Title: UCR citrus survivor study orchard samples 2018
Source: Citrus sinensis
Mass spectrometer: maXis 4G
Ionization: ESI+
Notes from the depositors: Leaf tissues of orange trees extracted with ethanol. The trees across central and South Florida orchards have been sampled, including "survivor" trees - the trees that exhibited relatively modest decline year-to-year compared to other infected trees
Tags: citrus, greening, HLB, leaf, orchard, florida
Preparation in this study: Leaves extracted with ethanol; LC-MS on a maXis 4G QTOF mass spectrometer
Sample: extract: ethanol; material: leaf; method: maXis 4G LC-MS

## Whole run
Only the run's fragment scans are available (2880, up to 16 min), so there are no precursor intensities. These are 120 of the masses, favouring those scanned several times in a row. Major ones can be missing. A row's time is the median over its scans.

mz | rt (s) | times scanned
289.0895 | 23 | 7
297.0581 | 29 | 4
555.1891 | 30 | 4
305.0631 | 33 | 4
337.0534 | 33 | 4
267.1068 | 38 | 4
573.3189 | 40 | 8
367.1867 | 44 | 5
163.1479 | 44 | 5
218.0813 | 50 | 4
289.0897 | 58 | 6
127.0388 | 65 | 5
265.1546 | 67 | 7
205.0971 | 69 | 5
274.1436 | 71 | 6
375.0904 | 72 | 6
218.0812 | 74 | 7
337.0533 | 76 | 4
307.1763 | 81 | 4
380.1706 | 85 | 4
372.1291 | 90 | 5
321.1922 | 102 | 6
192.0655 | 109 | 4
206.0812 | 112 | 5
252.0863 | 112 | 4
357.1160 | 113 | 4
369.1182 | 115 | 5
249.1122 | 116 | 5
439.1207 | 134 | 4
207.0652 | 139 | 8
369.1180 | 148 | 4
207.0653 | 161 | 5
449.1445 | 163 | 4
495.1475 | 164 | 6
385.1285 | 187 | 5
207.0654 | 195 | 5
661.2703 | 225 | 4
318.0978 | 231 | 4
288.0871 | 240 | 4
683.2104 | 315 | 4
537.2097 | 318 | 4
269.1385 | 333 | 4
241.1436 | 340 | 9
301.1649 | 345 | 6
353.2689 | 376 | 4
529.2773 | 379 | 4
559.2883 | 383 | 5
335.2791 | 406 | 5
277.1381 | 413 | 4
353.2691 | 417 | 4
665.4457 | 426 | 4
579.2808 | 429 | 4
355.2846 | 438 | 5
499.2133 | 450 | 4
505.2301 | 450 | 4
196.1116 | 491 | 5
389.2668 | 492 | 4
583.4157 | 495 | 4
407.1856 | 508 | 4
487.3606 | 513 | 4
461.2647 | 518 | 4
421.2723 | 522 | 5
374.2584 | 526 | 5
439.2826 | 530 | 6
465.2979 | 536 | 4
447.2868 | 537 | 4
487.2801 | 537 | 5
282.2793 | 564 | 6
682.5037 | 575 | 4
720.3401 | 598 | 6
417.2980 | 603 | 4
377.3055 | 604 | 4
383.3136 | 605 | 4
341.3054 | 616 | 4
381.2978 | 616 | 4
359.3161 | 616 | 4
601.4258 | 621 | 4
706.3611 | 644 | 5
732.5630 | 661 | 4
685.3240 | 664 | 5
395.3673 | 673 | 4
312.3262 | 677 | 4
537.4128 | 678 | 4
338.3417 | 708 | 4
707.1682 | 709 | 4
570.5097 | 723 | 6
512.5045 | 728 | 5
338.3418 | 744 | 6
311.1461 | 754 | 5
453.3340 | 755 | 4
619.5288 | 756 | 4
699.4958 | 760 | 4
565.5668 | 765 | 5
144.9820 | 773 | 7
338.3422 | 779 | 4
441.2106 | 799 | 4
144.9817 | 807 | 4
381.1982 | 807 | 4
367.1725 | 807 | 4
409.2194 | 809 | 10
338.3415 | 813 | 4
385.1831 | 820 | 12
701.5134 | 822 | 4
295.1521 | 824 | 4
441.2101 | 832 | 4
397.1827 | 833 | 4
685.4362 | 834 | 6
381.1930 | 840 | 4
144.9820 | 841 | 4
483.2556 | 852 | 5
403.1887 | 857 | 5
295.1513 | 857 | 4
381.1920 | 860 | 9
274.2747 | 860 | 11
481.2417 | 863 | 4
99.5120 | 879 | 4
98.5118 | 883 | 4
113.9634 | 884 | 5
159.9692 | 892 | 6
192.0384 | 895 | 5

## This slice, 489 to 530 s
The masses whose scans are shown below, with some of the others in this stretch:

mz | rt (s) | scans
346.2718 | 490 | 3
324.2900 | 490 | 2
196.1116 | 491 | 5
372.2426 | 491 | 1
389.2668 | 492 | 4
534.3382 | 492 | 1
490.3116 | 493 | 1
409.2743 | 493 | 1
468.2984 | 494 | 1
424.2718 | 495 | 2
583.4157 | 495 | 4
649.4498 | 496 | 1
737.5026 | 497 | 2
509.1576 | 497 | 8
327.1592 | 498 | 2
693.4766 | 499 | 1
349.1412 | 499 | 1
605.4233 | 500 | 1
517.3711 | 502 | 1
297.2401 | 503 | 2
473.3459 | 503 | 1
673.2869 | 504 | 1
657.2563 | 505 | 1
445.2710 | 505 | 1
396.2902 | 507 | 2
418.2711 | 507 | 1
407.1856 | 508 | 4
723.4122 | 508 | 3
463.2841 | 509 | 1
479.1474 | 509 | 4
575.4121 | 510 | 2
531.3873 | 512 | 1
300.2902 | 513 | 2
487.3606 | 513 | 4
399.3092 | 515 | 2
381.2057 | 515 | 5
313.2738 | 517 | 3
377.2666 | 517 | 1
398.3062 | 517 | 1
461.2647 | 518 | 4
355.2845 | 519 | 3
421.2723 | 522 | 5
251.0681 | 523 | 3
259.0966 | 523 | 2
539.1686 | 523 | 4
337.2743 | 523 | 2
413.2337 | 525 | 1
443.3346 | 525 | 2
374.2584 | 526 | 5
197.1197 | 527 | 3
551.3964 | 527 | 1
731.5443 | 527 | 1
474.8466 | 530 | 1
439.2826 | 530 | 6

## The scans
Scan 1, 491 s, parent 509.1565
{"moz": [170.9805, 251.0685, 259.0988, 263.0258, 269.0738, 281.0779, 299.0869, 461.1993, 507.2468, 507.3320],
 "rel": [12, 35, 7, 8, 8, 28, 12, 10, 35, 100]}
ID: The ion is C29H26NaO7+. This scan alone may not settle the call. Much of the strong signal is not assigned to this ion.

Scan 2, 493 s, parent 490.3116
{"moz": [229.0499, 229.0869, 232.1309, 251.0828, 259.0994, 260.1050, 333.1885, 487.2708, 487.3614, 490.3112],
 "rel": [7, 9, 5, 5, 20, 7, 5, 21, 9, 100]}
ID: Unassigned.

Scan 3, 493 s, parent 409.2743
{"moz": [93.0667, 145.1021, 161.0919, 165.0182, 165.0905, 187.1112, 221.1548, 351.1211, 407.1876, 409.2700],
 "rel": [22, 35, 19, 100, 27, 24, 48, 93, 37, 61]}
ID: By mass alone: 161.0919 C6H13N2O3+.

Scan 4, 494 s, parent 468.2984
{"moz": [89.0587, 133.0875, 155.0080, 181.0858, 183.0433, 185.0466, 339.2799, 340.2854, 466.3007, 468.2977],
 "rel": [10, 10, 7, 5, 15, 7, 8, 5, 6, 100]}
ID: No annotation.

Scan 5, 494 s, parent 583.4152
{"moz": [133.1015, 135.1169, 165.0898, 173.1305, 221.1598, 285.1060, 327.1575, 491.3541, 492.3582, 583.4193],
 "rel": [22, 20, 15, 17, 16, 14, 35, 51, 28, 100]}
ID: By mass alone: 135.1169 C10H15+, 133.1015 C10H13+.

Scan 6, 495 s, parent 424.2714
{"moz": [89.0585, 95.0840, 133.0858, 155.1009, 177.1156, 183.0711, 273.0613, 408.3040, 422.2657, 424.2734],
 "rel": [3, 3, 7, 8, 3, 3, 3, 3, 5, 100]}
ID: By mass alone: 133.0858 C6H13O3+. Commonly read as 133.0858 (polyethylene glycol unit), though other structures fit.

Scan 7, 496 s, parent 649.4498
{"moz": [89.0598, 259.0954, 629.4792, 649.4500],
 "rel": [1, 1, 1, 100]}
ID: Best ion formula, uncertain: C32H66NaO11+. This ion alone may not settle the call.

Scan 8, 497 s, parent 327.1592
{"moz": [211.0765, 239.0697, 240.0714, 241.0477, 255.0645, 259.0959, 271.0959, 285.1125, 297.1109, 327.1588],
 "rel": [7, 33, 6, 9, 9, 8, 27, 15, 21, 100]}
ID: Ion C20H23O4+, likely [M+H]+ of C20H22O4; structure open.
Peaks:
239.0697 C15H11O3+
255.0645 C15H11O4+
259.0959 C15H15O4+
271.0959 C16H15O4+
285.1125 C17H17O4+
297.1109 C18H17O4+
327.1588 C20H23O4+ precursor
Chance of each structure for C20H22O4 [M+H]+:
Dentatin, C=CC(C)(C)c1c2c(c(OC)c3ccc(=O)oc13)C=CC(C)(C)O2 0.29
C=CC(C)(C)c1c(OC)c2c(c3ccc(=O)oc13)OC(C)(C)C=C2 0.17
not listed 0.54

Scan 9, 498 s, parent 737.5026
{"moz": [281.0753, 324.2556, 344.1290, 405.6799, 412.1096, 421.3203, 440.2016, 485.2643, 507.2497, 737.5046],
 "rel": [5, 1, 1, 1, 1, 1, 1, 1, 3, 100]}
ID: Best ion formula, uncertain: C36H74NaO13+. This ion alone may not settle the call.

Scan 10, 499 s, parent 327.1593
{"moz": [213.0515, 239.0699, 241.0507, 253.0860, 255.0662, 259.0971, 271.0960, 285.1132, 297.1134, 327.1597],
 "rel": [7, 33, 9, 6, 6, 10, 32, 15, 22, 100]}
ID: Ion C20H23O4+, likely [M+H]+ of C20H22O4; structure open.
Peaks:
239.0699 C15H11O3+
253.0860 C16H13O3+
255.0662 C15H11O4+
259.0971 C15H15O4+
271.0960 C16H15O4+
285.1132 C17H17O4+
297.1134 C18H17O4+
327.1597 C20H23O4+ precursor
Chance of each structure for C20H22O4 [M+H]+:
Dentatin, C=CC(C)(C)c1c2c(c(OC)c3ccc(=O)oc13)C=CC(C)(C)O2 0.29
C=CC(C)(C)c1c(OC)c2c(c3ccc(=O)oc13)OC(C)(C)C=C2 0.17
not listed 0.54

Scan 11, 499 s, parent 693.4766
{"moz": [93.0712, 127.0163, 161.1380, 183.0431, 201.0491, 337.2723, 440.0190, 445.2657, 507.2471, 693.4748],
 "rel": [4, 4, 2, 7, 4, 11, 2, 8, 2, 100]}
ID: Best ion formula, uncertain: C34H70NaO12+. This ion alone may not settle the call.

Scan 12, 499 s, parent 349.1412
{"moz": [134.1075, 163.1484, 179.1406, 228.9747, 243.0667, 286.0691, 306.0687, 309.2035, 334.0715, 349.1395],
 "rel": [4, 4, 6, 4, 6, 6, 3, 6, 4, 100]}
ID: Best ion formula, uncertain: C20H22NaO4+. This scan alone may not settle the call.

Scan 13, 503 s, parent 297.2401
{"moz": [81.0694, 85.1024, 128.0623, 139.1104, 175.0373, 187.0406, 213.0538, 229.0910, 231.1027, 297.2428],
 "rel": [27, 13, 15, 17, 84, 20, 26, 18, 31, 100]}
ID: By mass alone: 81.0694 C6H9+.

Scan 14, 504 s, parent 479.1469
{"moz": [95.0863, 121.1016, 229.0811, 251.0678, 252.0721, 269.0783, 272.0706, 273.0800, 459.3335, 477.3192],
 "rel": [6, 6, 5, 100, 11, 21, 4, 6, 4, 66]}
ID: Best ion formula, uncertain: C28H24NaO6+. This scan alone may not settle the call.
Peaks:
95.0863 C7H11+
121.1016 C9H13+
251.0678 C14H12NaO3+
269.0783 C14H14NaO4+

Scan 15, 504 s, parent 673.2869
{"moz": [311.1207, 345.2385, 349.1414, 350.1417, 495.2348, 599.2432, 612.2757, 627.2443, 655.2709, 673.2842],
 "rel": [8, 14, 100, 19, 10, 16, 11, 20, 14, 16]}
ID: Neutral losses: C2H6O to 627.2443.

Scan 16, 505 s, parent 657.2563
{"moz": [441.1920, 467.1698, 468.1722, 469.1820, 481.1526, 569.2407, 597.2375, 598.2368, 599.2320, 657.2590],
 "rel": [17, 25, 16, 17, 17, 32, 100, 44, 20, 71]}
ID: Best ion formula, uncertain: C35H37N4O9+. This scan alone may not settle the call.

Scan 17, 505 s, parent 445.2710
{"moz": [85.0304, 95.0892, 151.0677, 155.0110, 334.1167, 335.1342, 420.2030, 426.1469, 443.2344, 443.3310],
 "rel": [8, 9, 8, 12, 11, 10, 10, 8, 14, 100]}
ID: Best ion formula, uncertain: C23H42O6P+. This ion alone may not settle the call. Much of the strong signal is not assigned to this ion.

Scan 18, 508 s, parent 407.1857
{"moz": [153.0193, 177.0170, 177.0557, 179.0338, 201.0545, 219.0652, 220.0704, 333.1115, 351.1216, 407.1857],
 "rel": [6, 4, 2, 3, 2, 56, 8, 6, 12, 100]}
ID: Ion C25H27O5+, likely [M+H]+ of C25H26O5; structure open.
Peaks:
179.0338 C9H7O4+
219.0652 C12H11O4+
333.1115 C21H17O4+
351.1216 C21H19O5+
407.1857 C25H27O5+ precursor
Chance of each structure for C25H26O5 [M+H]+:
CC(C)=CCc1cccc(C2CC(=O)c3c(O)cc4c(c3O2)C=CC(C)(C)O4)c1O 0.08
CC(C)=CCc1cc(C2CC(=O)c3c(O)cc4c(c3O2)C=CC(C)(C)O4)ccc1O 0.05
not listed 0.87

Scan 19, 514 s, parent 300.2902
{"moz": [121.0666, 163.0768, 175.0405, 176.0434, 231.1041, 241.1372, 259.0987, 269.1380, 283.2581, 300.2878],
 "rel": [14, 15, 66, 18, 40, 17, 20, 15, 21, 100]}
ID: Unassigned.

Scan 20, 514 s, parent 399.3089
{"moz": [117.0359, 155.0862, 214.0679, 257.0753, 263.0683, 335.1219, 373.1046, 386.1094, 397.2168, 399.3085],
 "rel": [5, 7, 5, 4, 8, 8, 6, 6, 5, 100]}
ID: Best ion formula, uncertain: C26H40NO2+. The selected precursor is its M+1 isotope peak.

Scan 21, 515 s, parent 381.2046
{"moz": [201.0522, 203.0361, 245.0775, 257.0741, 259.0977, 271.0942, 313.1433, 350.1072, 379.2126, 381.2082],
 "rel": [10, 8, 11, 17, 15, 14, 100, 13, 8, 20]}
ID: Ion C24H29O4+, likely [M+H]+ of C24H28O4; structure open. Likely class: Coumarins and derivatives. This scan alone may not settle the call.
Peaks:
313.1433 C19H21O4+
381.2082 C24H29O4+ precursor
Chance of each structure for C24H28O4 [M+H]+:
Ponfolin, C=CC(C)(C)Oc1c2c(c(C(C)(C)C=C)c3oc(=O)ccc13)OC(C)(C)C=C2 0.34
Clausarin, C=CC(C)(C)c1cc2c(O)c3c(c(C(C)(C)C=C)c2oc1=O)OC(C)(C)C=C3 0.04
not listed 0.62

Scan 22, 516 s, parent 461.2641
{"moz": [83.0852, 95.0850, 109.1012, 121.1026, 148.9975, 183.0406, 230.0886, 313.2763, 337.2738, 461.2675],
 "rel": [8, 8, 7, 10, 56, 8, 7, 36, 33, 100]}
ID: Formula candidates: C25H37N2O6+ 0.28. By mass alone: 109.1012 C8H13+, 95.0850 C7H11+, 83.0852 C6H11+.

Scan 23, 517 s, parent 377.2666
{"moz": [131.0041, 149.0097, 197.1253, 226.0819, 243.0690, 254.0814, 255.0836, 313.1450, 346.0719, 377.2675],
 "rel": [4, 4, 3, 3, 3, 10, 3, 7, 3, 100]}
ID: The ion is C21H38NaO4+. This ion alone may not settle the call.

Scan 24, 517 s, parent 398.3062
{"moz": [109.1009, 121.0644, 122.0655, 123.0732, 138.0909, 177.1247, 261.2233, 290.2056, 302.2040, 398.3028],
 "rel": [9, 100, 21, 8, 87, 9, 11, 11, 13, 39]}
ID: Ion C26H40NO2+, likely [M+H]+ of C26H39NO2; structure open.
Peaks:
109.1009 C8H13+
121.0644 C8H9O+
138.0909 C8H12NO+
302.2040 C23H26+•
398.3028 C26H40NO2+ precursor

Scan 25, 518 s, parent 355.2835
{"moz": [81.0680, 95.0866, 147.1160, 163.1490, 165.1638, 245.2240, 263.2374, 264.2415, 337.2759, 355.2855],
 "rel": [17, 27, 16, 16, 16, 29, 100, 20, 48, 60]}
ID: The ion is C21H39O4+. This scan alone may not settle the call.

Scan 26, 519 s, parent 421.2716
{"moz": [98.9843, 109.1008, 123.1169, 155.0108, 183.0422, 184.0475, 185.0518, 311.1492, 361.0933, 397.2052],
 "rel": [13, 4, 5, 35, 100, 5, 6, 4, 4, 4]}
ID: Best ion formula, uncertain: C21H42O6P+. This scan alone may not settle the call.
Peaks:
98.9843 H4O4P+
123.1169 C9H15+
155.0108 C3H8O5P+
183.0422 C5H12O5P+
Chance of each structure for C21H41O6P [M+H]+:
CCCCCCCCCCCCCCCC(=O)OC=CCOP(=O)(O)OCC 0.15
CCCCCCCC=CCCCCCCCCC1OCC(COP(=O)(O)O)O1 0.09
CPA(18:0/0:0), CCCCCCCCCCCCCCCCCC(=O)OCC1COP(=O)(O)O1 0.08
CCCCCCCCC=CCCCCCCCC1OCC(COP(=O)(O)O)O1 0.05
not listed 0.63

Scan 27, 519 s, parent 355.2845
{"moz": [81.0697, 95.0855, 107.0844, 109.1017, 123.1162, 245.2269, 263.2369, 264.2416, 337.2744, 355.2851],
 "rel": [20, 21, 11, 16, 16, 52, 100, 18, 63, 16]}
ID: C21H38O4, seen as [M+H]+: MG 18:2. The chain is known only by its carbons and double bonds. Belongs to monoacylglycerol.
Peaks:
81.0697 C6H9+
95.0855 C7H11+
109.1017 C8H13+
123.1162 C9H15+
245.2269 C18H29+
263.2369 C18H31O+
337.2744 C21H37O3+
355.2851 C21H39O4+ precursor

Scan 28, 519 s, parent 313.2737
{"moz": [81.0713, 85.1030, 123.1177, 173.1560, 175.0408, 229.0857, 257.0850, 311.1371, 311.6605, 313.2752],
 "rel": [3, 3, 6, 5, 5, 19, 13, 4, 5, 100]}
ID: The ion is C19H37O3+. This scan alone may not settle the call.

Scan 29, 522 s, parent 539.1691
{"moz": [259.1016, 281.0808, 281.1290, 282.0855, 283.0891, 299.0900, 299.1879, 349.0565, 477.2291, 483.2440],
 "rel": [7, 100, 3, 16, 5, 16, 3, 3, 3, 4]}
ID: The ion is C30H28NaO8+.
Peaks:
281.0808 C17H13O4+
299.0900 C15H16NaO5+

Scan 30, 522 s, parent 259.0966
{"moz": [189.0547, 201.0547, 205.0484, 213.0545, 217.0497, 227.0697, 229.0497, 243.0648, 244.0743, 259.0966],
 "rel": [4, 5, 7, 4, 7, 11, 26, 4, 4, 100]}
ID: The ion is C15H15O4+. Likely class: Coumarins and derivatives.
Peaks:
189.0547 C11H9O3+
201.0547 C12H9O3+
213.0545 C13H9O3+
217.0497 C12H9O4+
227.0697 C14H11O3+
229.0497 C13H9O4+
243.0648 C14H11O4+
259.0966 C15H15O4+ precursor

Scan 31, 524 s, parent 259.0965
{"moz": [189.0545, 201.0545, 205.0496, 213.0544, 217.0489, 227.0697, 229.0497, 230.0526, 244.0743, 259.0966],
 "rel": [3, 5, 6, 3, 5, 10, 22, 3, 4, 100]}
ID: The ion is C15H15O4+. Likely class: Coumarins and derivatives.
Peaks:
189.0545 C11H9O3+
201.0545 C12H9O3+
205.0496 C11H9O4+
213.0544 C13H9O3+
217.0489 C12H9O4+
227.0697 C14H11O3+
229.0497 C13H9O4+
259.0966 C15H15O4+ precursor

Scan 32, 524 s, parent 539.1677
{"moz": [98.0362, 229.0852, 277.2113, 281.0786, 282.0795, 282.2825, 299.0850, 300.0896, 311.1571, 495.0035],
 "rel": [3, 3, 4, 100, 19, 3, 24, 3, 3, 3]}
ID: The ion is C30H28NaO8+. This scan alone may not settle the call.
Peaks:
281.0786 C15H14NaO4+

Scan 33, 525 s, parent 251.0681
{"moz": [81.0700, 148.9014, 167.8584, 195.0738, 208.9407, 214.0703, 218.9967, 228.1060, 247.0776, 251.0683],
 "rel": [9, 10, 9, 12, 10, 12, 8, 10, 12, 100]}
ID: Best ion formula, uncertain: C14H12NaO3+. This scan alone may not settle the call.

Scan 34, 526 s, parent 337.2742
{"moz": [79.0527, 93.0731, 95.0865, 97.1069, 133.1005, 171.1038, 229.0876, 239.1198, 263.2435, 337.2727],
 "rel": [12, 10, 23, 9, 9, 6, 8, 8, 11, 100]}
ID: Best ion formula, uncertain: C21H37O3+.

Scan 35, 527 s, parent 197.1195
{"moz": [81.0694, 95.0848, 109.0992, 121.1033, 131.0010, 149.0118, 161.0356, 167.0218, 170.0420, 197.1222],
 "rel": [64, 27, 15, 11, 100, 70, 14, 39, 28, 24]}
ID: No confident match or formula.

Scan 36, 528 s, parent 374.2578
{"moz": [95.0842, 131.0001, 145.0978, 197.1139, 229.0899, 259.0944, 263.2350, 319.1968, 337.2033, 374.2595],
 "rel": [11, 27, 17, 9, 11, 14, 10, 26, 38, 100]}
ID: Not annotated.

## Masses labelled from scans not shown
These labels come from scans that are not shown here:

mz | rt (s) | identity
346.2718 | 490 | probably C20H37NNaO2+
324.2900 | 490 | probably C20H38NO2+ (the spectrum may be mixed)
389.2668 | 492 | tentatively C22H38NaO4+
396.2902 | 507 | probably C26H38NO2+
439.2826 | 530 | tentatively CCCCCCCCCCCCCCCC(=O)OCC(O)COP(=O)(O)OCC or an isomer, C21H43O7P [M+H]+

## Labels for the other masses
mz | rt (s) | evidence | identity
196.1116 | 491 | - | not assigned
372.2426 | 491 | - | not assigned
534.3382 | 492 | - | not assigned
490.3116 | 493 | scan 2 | not assigned
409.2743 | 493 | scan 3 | not assigned
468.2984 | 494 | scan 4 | not assigned
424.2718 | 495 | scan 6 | not assigned
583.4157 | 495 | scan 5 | not assigned
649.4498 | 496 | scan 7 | tentatively C32H66NaO11+
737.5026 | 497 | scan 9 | tentatively C36H74NaO13+
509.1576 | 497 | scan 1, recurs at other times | probably C29H26NaO7+ (the spectrum may be mixed) (perhaps background, or a peak's tail)
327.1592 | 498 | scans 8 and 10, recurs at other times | probably C20H22O4 [M+H]+ (perhaps background, or a peak's tail)
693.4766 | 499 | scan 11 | tentatively C34H70NaO12+
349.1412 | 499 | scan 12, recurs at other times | tentatively C20H22NaO4+ (perhaps background, or a peak's tail)
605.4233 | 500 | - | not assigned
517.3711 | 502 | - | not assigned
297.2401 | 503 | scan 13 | not assigned
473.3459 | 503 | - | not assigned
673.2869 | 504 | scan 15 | not assigned
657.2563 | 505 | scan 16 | tentatively C35H37N4O9+
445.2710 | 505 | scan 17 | tentatively C23H42O6P+ (the spectrum may be mixed)
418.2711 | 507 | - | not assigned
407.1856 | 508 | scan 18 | probably C25H26O5 [M+H]+
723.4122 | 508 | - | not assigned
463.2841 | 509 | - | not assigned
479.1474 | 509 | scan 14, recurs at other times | tentatively C28H24NaO6+ (perhaps background, or a peak's tail)
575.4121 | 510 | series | probably an ethoxylated polymer, in a series with steps of C2H4O
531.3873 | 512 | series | probably an ethoxylated polymer, in a series with steps of C2H4O
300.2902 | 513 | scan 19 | not assigned
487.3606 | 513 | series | probably an ethoxylated polymer, in a series with steps of C2H4O
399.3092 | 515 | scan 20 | perhaps an isotope peak of C26H40NO2+, in a PEG-type series, so probably a contaminant
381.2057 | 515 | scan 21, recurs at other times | probably C24H28O4 [M+H]+ (perhaps background, or a peak's tail)
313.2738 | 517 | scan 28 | probably C19H37O3+
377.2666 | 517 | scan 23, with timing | probably [M+Na]+ of the molecule that gives 355.2845 (putatively MG 18:2), though it lies in a PEG-type series
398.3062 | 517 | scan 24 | probably C26H39NO2 [M+H]+
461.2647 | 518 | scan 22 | not assigned
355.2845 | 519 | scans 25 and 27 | putatively MG 18:2, C21H38O4 [M+H]+, though it lies in a PEG-type series
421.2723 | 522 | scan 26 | tentatively C21H42O6P+
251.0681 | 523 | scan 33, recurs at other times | tentatively C14H12NaO3+ (perhaps background, or a peak's tail)
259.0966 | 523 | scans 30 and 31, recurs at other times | C15H15O4+ (perhaps background, or a peak's tail)
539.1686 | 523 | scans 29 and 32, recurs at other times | C30H28NaO8+ (perhaps background, or a peak's tail)
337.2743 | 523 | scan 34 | tentatively C21H37O3+
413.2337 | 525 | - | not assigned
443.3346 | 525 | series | probably an ethoxylated polymer, in a series with steps of C2H4O
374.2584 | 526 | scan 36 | not assigned
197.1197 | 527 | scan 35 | not assigned
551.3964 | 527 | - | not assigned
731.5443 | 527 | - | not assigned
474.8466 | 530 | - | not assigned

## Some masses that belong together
- At 519 s, 2 masses probably come from one molecule, putatively MG 18:2 (C21H38O4), though it lies in a PEG-type series: 355.2845 [M+H]+ and 377.2666 [M+Na]+.